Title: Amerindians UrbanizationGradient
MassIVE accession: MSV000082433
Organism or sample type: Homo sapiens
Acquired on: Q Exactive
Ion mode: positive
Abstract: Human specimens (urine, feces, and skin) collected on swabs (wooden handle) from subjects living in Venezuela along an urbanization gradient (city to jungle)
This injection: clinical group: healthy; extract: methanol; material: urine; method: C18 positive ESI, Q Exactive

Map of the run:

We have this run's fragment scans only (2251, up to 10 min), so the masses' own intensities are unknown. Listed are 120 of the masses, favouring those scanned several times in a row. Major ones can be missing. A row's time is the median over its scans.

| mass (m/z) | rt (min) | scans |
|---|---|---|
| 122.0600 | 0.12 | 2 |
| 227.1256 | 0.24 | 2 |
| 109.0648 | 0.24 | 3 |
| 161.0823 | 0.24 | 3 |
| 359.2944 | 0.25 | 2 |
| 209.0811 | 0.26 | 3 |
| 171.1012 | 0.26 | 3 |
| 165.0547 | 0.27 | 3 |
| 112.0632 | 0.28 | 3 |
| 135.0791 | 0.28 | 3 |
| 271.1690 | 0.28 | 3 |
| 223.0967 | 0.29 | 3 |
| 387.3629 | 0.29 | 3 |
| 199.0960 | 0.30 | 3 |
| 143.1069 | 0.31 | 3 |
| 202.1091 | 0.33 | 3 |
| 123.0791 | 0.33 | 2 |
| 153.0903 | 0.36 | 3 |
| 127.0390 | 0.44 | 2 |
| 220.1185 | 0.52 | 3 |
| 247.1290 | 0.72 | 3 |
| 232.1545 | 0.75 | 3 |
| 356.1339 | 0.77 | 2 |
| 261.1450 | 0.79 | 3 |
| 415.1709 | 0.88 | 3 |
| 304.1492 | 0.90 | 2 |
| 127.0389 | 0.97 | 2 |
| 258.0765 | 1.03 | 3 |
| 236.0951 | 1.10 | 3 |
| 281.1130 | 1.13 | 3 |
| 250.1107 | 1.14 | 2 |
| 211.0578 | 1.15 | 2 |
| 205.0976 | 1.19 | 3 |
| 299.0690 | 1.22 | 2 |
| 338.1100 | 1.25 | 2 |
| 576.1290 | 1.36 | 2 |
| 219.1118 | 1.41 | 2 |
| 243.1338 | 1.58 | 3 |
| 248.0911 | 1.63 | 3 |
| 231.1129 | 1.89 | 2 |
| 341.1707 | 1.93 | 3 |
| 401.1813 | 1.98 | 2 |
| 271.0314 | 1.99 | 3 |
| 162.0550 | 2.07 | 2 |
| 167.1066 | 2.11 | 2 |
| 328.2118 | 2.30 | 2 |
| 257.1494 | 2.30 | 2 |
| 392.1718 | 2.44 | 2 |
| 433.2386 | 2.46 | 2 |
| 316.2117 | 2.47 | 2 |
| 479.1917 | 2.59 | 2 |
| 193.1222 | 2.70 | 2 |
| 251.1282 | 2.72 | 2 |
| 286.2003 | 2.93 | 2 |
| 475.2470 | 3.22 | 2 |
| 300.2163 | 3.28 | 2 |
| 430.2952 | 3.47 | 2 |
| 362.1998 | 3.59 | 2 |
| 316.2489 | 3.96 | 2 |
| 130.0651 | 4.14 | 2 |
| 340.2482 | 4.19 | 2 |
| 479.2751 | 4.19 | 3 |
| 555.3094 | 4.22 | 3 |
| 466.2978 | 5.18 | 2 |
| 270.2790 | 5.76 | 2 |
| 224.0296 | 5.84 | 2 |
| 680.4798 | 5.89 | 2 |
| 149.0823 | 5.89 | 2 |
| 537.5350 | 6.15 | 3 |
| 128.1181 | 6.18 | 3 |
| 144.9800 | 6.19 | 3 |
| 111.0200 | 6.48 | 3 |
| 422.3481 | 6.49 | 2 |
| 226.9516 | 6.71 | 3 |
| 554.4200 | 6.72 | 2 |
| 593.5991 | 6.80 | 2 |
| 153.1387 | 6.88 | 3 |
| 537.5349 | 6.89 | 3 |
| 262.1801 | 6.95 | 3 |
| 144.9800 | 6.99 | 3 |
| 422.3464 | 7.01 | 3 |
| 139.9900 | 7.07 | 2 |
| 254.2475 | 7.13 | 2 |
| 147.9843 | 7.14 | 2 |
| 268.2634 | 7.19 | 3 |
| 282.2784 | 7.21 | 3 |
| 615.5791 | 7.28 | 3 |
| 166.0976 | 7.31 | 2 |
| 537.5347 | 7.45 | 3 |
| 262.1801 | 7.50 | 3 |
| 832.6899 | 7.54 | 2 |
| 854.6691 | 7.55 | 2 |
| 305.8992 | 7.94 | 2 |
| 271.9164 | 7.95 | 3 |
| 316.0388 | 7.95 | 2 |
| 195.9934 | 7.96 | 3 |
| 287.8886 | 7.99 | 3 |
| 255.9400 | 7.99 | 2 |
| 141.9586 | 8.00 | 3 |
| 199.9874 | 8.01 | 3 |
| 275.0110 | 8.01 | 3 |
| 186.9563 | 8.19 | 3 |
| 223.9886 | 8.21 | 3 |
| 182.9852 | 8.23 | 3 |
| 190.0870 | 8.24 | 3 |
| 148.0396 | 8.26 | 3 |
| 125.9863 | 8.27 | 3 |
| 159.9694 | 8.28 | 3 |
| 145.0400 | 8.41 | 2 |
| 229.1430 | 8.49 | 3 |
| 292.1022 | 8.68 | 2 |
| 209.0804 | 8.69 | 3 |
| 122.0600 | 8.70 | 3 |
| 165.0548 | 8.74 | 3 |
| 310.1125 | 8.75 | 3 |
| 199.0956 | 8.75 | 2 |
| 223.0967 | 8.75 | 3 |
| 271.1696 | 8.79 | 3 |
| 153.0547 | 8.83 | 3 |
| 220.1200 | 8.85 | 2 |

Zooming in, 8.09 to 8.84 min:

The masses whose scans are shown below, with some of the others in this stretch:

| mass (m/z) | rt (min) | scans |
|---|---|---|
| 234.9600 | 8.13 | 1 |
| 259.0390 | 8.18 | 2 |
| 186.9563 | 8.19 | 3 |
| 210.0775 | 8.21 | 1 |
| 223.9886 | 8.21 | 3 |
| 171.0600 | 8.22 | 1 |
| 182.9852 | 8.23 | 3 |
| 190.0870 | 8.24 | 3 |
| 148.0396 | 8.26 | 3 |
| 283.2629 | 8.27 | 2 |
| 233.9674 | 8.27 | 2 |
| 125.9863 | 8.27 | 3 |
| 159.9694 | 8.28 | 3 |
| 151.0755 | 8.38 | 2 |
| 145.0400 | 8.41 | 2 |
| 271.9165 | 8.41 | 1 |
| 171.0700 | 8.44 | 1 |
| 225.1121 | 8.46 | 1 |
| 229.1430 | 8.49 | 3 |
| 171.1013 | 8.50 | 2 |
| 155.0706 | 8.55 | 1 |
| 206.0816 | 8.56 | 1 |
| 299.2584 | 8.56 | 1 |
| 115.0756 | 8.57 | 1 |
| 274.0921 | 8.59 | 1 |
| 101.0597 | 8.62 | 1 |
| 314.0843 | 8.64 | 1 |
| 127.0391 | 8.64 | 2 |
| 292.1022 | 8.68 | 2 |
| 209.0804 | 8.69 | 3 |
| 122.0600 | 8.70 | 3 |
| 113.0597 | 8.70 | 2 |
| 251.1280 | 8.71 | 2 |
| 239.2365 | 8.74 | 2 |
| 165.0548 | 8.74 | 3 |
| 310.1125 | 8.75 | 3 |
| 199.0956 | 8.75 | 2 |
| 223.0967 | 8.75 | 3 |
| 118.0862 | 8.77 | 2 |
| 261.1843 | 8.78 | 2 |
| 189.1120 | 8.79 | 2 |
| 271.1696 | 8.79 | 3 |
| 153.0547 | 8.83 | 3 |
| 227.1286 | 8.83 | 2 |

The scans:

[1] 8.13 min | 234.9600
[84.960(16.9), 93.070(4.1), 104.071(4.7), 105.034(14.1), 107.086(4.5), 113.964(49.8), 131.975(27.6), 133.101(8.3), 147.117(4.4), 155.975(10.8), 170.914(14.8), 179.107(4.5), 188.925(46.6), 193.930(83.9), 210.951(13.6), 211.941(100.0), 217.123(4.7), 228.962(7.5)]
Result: Reads as inorganic or metal-containing ion.

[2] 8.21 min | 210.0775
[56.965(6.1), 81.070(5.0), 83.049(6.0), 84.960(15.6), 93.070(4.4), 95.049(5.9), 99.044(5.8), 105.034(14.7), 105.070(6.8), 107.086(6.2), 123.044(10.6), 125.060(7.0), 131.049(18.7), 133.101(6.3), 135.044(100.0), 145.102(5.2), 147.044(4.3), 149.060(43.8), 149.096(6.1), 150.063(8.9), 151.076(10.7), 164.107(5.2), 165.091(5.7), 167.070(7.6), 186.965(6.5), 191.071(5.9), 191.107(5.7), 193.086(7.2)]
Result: Ion formula C10H12NO4+; adduct and structure open.
Peak assignments: m/z 81.070 C6H9+ loss of C4H3NO4; m/z 83.049 C5H7O+ loss of C5H5NO3; m/z 93.070 C7H9+ loss of C3H3NO4; m/z 95.049 C6H7O+ loss of C4H5NO3; m/z 99.044 C5H7O2+ loss of C5H5NO2; m/z 105.034 C7H5O+ loss of C3H7NO3; m/z 105.070 C8H9+ loss of C2H3NO4; m/z 107.086 C8H11+ loss of C2HNO4; m/z 123.044 C7H7O2+ loss of C3H5NO2; m/z 125.060 C7H9O2+ loss of C3H3NO2; m/z 131.049 C9H7O+ loss of CH5NO3; m/z 135.044 C8H7O2+ loss of C2H5NO2; m/z 147.044 C9H7O2+ loss of CH5NO2; m/z 149.060 C9H9O2+ loss of CH3NO2; m/z 151.076 C9H11O2+ loss of CHNO2; m/z 167.070 C9H11O3+ loss of HNCO

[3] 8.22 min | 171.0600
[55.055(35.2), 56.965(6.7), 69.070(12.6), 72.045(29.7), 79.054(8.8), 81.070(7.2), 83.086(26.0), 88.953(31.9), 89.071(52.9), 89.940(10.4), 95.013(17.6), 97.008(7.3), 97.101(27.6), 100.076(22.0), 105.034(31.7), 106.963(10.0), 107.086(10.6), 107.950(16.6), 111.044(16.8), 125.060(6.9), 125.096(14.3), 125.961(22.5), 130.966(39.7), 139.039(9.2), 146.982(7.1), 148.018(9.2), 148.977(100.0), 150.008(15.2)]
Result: By mass alone: 83.086 C6H11+, 81.070 C6H9+, 79.054 C6H7+, 72.045 C3H6NO+, 69.070 C5H9+, 55.055 C4H7+.

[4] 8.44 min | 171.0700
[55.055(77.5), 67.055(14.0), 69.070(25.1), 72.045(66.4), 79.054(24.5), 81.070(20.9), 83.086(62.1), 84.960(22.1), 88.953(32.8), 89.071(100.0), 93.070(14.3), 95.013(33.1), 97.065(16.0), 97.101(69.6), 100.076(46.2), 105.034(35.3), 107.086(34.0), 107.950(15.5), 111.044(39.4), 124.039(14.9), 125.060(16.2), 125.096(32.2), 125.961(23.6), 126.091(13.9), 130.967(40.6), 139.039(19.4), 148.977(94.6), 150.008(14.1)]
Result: By mass alone: 126.091 C7H12NO+, 125.096 C8H13O+, 107.086 C8H11+, 100.076 C5H10NO+, 97.101 C7H13+, 97.065 C6H9O+, 93.070 C7H9+, 83.086 C6H11+, 81.070 C6H9+, 79.054 C6H7+, 69.070 C5H9+, 67.055 C5H7+, 55.055 C4H7+.

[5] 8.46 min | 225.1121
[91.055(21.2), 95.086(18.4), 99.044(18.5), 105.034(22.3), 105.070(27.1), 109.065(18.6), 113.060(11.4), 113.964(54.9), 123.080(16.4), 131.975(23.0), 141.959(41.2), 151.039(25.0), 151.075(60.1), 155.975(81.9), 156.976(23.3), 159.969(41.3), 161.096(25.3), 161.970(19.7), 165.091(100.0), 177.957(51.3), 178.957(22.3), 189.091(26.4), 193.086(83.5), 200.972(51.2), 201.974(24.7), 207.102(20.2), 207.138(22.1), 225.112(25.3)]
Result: Ion formula C12H17O4+; adduct and structure open.
Peak assignments: m/z 91.055 C7H7+ loss of C5H10O4; m/z 95.086 C7H11+ loss of C5H6O4; m/z 99.044 C5H7O2+ loss of C7H10O2; m/z 105.034 C7H5O+ loss of C5H12O3; m/z 105.070 C8H9+ loss of C4H8O4; m/z 109.065 C7H9O+ loss of C5H8O3; m/z 113.060 C6H9O2+ loss of C6H8O2; m/z 123.080 C8H11O+ loss of C4H6O3; m/z 151.039 C8H7O3+ loss of C4H10O; m/z 151.075 C9H11O2+ loss of C3H6O2; m/z 161.096 C11H13O+ loss of CH2O2 + H2O; m/z 165.091 C10H13O2+ loss of C2H4O2; m/z 189.091 C12H13O2+ loss of 2 H2O; m/z 193.086 C11H13O3+ loss of CH4O; m/z 207.102 C12H15O3+ loss of H2O; m/z 225.112 precursor

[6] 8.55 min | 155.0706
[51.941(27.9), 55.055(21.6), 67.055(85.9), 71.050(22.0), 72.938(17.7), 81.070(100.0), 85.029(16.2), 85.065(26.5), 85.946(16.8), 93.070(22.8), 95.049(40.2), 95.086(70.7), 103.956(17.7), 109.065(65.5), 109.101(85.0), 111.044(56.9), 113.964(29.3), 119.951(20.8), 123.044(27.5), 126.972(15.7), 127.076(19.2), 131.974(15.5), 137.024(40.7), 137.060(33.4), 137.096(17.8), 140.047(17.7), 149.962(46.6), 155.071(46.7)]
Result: Ion formula C8H11O3+; adduct and structure open.
Peak assignments: m/z 55.055 C4H7+ loss of C4H4O3; m/z 67.055 C5H7+ loss of C3H4O3; m/z 71.050 C4H7O+ loss of C4H4O2; m/z 81.070 C6H9+ loss of C2H2O3; m/z 85.029 C4H5O2+ loss of C4H6O; m/z 85.065 C5H9O+ loss of C3H2O2; m/z 93.070 C7H9+ loss of CH2O3; m/z 95.049 C6H7O+ loss of C2H4O2; m/z 109.065 C7H9O+ loss of CH2O2; m/z 111.044 C6H7O2+ loss of C2H4O; m/z 123.044 C7H7O2+ loss of CH4O; m/z 127.076 C7H11O2+ loss of CO; m/z 137.060 C8H9O2+ loss of H2O; m/z 140.047 C7H8O3+•; m/z 155.071 precursor

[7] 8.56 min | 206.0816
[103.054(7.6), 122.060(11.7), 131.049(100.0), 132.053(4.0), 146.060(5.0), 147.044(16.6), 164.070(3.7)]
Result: C11H12NO3+; most likely C11H11NO3 as [M+H]+. No structure assigned.
Peak assignments: m/z 103.054 C8H7+ loss of C3H5NO3; m/z 122.060 C7H8NO+ loss of C4H4O2; m/z 131.049 C9H7O+ loss of C2H5NO2; m/z 146.060 C9H8NO+ loss of C2H4O2; m/z 147.044 C9H7O2+ loss of C2H5NO

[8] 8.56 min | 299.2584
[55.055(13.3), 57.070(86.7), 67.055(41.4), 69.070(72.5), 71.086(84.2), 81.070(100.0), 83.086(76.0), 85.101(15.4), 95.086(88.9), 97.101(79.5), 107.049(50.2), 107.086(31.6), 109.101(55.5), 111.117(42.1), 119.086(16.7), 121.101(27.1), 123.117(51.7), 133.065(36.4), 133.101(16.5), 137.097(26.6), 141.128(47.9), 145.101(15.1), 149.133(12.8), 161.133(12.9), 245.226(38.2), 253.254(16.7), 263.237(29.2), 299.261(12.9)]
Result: Ion formula C18H35O3+; adduct and structure open.
Peak assignments: m/z 55.055 C4H7+; m/z 57.070 C4H9+; m/z 67.055 C5H7+; m/z 69.070 C5H9+; m/z 71.086 C5H11+; m/z 81.070 C6H9+; m/z 83.086 C6H11+; m/z 85.101 C6H13+; m/z 95.086 C7H11+; m/z 97.101 C7H13+; m/z 107.049 C7H7O+; m/z 107.086 C8H11+; m/z 109.101 C8H13+ loss of C10H22O3; m/z 111.117 C8H15+ loss of C10H20O3; m/z 119.086 C9H11+; m/z 121.101 C9H13+; m/z 123.117 C9H15+ loss of C9H20O3; m/z 133.101 C10H13+; m/z 137.097 C9H13O+; m/z 141.128 C9H17O+ loss of C9H18O2; m/z 145.101 C11H13+; m/z 149.133 C11H17+; m/z 161.133 C12H17+; m/z 245.226 C18H29+ loss of 3 H2O; m/z 263.237 C18H31O+ loss of 2 H2O; m/z 299.261 precursor

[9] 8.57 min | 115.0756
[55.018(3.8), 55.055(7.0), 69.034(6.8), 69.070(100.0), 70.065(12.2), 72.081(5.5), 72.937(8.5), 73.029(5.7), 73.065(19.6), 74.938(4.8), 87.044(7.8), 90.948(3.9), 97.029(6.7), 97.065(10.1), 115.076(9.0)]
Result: Neutral losses: H2O to 97.065, C2H2O to 73.065, CH2O2 to 69.070. By mass alone: 97.065 C6H9O+, 87.044 C4H7O2+, 73.065 C4H9O+, 73.029 C3H5O2+, 70.065 C4H8N+, 69.070 C5H9+, 69.034 C4H5O+, 55.055 C4H7+.

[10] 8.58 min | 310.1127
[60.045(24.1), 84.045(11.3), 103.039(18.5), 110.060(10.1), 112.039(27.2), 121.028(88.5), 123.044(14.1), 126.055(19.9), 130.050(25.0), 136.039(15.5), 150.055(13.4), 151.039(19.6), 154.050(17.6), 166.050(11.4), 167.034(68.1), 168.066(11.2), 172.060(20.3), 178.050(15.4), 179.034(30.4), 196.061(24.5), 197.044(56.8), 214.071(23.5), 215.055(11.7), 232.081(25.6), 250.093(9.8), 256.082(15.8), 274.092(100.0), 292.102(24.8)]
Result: N-acetylneuraminate, C11H19NO9, [M+H]+, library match (level 2). SMILES CC(=O)NC1C(O)CC(O)(C(=O)O)OC1C(O)C(O)CO The spectrum does not separate it from Aceneuramic acid (CC(=O)NC(C(O)CC(=O)C(=O)O)C(O)C(O)C(O)CO).
Peak assignments: m/z 60.045 C2H6NO+; m/z 84.045 C4H6NO+; m/z 103.039 C4H7O3+; m/z 110.060 C6H8NO+; m/z 112.039 C5H6NO2+ loss of C6H14O7; m/z 121.028 C7H5O2+; m/z 123.044 C7H7O2+; m/z 126.055 C6H8NO2+ loss of C5H12O7; m/z 130.050 C5H8NO3+ loss of C6H12O6; m/z 136.039 C7H6NO2+; m/z 150.055 C8H8NO2+; m/z 151.039 C8H7O3+; m/z 154.050 C7H8NO3+; m/z 166.050 C8H8NO3+; m/z 167.034 C8H7O4+; m/z 168.066 C8H10NO3+; m/z 172.060 C7H10NO4+ loss of C4H10O5; m/z 178.050 C9H8NO3+; m/z 179.034 C9H7O4+; m/z 196.061 C9H10NO4+; m/z 197.044 C9H9O5+; m/z 214.071 C9H12NO5+; m/z 215.055 C9H11O6+; m/z 232.081 C9H14NO6+ loss of C2H6O3; m/z 250.093 C9H16NO7+ loss of C2H4O2; m/z 256.082 C11H14NO6+ loss of 3 H2O; m/z 274.092 C11H16NO7+ loss of 2 H2O; m/z 292.102 C11H18NO8+ loss of H2O

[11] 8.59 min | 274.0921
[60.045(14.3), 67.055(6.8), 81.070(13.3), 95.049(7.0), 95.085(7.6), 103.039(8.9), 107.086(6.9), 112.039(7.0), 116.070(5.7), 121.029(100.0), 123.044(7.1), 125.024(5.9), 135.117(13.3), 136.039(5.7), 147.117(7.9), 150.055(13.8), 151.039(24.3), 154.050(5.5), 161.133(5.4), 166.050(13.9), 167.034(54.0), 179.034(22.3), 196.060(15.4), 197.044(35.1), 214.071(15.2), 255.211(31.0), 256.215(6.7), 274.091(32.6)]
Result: Ion formula C11H16NO7+; adduct and structure open.
Peak assignments: m/z 60.045 C2H6NO+; m/z 67.055 C5H7+; m/z 81.070 C6H9+ loss of C5H7NO7; m/z 95.049 C6H7O+ loss of C5H9NO6; m/z 95.085 C7H11+ loss of C4H5NO7; m/z 103.039 C4H7O3+ loss of C7H9NO4; m/z 107.086 C8H11+ loss of C3H5NO7; m/z 112.039 C5H6NO2+ loss of C6H10O5; m/z 116.070 C5H10NO2+ loss of C6H6O5; m/z 121.029 C7H5O2+ loss of C4H11NO5; m/z 123.044 C7H7O2+ loss of C4H9NO5; m/z 125.024 C6H5O3+ loss of C5H11NO4; m/z 136.039 C7H6NO2+ loss of C4H10O5; m/z 150.055 C8H8NO2+ loss of C3H8O5; m/z 151.039 C8H7O3+ loss of C3H9NO4; m/z 154.050 C7H8NO3+ loss of C4H8O4; m/z 166.050 C8H8NO3+ loss of C3H8O4; m/z 167.034 C8H7O4+ loss of C3H9NO3; m/z 179.034 C9H7O4+; m/z 196.060 C9H10NO4+ loss of C2H6O3; m/z 197.044 C9H9O5+ loss of C2H7NO2; m/z 214.071 C9H12NO5+ loss of C2H4O2; m/z 274.091 precursor

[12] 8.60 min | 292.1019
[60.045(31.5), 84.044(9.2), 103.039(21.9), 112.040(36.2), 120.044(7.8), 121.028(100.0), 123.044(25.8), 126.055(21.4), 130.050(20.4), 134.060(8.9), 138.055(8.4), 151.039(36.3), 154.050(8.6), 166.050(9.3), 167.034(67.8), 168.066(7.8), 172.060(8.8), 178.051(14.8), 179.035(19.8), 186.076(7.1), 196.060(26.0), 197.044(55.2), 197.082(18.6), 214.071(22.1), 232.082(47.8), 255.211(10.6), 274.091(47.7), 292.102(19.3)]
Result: Appears at about the same time as scan 10, and together they fit one molecule, C11H19NO9, as [M+H]+ there and [M+H-H2O]+ here. That would make the ion C11H18NO8+.
Peak assignments: m/z 60.045 C2H6NO+; m/z 84.044 C4H6NO+; m/z 103.039 C4H7O3+ loss of C7H11NO5; m/z 112.040 C5H6NO2+ loss of C6H12O6; m/z 120.044 C7H6NO+; m/z 121.028 C7H5O2+; m/z 123.044 C7H7O2+ loss of C4H11NO6; m/z 126.055 C6H8NO2+ loss of C5H10O6; m/z 130.050 C5H8NO3+ loss of C6H10O5; m/z 134.060 C8H8NO+; m/z 138.055 C7H8NO2+ loss of C4H10O6; m/z 151.039 C8H7O3+; m/z 154.050 C7H8NO3+ loss of C4H10O5; m/z 166.050 C8H8NO3+; m/z 167.034 C8H7O4+; m/z 168.066 C8H10NO3+ loss of C3H8O5; m/z 172.060 C7H10NO4+ loss of C4H8O4; m/z 178.051 C9H8NO3+; m/z 179.035 C9H7O4+; m/z 186.076 C8H12NO4+ loss of C3H6O4; m/z 196.060 C9H10NO4+; m/z 197.044 C9H9O5+; m/z 197.082 C10H13O4+ loss of CH5NO4; m/z 214.071 C9H12NO5+ loss of C2H6O3; m/z 232.082 C9H14NO6+ loss of C2H4O2; m/z 274.091 C11H16NO7+ loss of H2O; m/z 292.102 precursor

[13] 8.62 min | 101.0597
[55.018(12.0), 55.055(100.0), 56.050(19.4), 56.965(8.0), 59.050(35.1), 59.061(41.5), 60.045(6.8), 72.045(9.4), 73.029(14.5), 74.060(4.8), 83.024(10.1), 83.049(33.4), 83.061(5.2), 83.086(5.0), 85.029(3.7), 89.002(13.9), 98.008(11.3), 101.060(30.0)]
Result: C5H9O2+; most likely C5H8O2 as [M+H]+. No structure assigned.
Possible structures for C5H8O2 [M+H]+ (probability): 5-valerolactone, O=C1CCCCO1 (25%); pent-2-enoic acid, CCC=CC(=O)O (11%); 4-ethyloxetan-2-one, CCC1CC(=O)O1 (3%); Cyclobutanecarboxylic acid, O=C(O)C1CCC1 (3%); other (58%)
Peak assignments: m/z 55.018 C3H3O+ loss of C2H6O; m/z 55.055 C4H7+ loss of CH2O2; m/z 59.050 C3H7O+ loss of C2H2O; m/z 73.029 C3H5O2+ loss of C2H4; m/z 83.049 C5H7O+ loss of H2O; m/z 101.060 precursor

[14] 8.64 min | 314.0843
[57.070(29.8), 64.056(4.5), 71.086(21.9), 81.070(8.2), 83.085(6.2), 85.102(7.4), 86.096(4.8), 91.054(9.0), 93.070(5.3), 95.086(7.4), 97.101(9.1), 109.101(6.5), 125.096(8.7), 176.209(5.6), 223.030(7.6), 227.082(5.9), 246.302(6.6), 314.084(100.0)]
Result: Ion formula C11H17NNaO8+; adduct and structure open. This ion alone may not settle the call.
Peak assignments: m/z 57.070 C4H9+; m/z 71.086 C5H11+; m/z 81.070 C6H9+; m/z 83.085 C6H11+; m/z 85.102 C6H13+; m/z 86.096 C5H12N+; m/z 91.054 C7H7+; m/z 93.070 C7H9+; m/z 95.086 C7H11+; m/z 97.101 C7H13+; m/z 109.101 C8H13+; m/z 125.096 C8H13O+ loss of C3H4NNaO7; m/z 314.084 precursor

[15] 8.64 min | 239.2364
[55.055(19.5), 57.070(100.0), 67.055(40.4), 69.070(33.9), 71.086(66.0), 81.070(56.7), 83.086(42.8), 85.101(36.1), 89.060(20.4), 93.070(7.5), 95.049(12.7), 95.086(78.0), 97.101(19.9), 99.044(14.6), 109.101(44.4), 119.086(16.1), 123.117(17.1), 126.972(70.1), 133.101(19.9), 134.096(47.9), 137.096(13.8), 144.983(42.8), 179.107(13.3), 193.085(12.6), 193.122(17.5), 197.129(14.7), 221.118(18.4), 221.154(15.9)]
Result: Ion formula C16H31O+; adduct and structure open. Class: Fatty Acyls.
Peak assignments: m/z 55.055 C4H7+ loss of C12H24O; m/z 57.070 C4H9+ loss of C12H22O; m/z 67.055 C5H7+ loss of C11H24O; m/z 69.070 C5H9+ loss of C11H22O; m/z 71.086 C5H11+ loss of C11H20O; m/z 81.070 C6H9+ loss of C10H22O; m/z 83.086 C6H11+ loss of C10H20O; m/z 85.101 C6H13+ loss of C10H18O; m/z 93.070 C7H9+; m/z 95.086 C7H11+ loss of C9H20O; m/z 97.101 C7H13+ loss of C9H18O; m/z 109.101 C8H13+ loss of C8H18O; m/z 123.117 C9H15+ loss of C7H16O

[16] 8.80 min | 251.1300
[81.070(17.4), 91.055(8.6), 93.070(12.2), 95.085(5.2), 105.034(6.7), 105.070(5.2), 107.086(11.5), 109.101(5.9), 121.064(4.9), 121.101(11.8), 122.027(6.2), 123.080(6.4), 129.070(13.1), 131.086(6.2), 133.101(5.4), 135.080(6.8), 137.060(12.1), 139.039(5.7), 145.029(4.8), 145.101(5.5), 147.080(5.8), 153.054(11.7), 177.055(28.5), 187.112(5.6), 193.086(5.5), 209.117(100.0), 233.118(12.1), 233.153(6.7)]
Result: By mass alone: 145.101 C11H13+, 139.039 C7H7O3+, 133.101 C10H13+, 131.086 C10H11+, 129.070 C10H9+, 121.101 C9H13+, 109.101 C8H13+, 107.086 C8H11+, 105.070 C8H9+, 95.085 C7H11+, 93.070 C7H9+, 91.055 C7H7+, 81.070 C6H9+.

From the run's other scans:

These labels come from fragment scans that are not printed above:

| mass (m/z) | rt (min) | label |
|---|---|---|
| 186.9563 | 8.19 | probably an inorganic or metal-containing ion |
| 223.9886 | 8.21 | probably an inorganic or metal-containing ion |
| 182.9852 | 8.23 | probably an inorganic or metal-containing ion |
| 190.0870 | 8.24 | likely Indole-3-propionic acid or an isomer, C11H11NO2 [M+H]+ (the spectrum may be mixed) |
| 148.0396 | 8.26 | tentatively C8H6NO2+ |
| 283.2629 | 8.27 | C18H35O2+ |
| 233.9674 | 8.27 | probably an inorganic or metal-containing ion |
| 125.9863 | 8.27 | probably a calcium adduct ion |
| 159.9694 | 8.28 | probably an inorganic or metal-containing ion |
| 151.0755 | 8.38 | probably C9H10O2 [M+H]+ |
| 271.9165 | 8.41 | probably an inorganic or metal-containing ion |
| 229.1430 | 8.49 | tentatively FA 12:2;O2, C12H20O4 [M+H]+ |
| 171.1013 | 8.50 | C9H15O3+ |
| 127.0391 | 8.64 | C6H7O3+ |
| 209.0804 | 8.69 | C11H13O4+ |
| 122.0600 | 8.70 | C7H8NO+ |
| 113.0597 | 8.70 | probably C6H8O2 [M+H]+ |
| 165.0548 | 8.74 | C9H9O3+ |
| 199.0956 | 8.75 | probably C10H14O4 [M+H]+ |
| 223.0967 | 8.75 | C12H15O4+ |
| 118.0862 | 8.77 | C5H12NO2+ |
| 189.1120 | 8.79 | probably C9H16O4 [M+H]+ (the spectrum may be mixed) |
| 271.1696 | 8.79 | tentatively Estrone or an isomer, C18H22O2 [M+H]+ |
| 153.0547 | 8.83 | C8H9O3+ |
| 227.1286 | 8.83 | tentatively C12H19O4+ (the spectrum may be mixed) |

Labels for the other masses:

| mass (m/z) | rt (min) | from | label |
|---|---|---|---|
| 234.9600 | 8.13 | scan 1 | probably an inorganic or metal-containing ion |
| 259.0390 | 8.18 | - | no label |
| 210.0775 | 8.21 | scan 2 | C10H12NO4+ |
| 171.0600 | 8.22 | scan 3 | no label |
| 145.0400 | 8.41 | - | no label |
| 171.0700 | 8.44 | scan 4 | no label |
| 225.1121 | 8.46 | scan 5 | C12H17O4+ |
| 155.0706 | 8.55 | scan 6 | C8H11O3+ |
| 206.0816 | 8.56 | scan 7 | probably C11H11NO3 [M+H]+ |
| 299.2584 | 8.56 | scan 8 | C18H35O3+ |
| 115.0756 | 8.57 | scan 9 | no label |
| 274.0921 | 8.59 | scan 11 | C11H16NO7+ |
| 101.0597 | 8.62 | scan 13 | probably C5H8O2 [M+H]+ |
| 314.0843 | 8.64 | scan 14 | probably C11H17NNaO8+ |
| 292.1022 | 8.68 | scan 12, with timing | probably [M+H-H2O]+ of the molecule that gives 310.1125 (putatively N-acetylneuraminate or an isomer) |
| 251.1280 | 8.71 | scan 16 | no label |
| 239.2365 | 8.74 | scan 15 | C16H31O+ |
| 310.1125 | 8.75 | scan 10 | putatively N-acetylneuraminate or an isomer, C11H19NO9 [M+H]+ |
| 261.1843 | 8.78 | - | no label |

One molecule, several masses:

- At 8.75 min, 2 masses probably come from one molecule, putatively N-acetylneuraminate or an isomer (C11H19NO9): 310.1125 [M+H]+ and 292.1022 [M+H-H2O]+.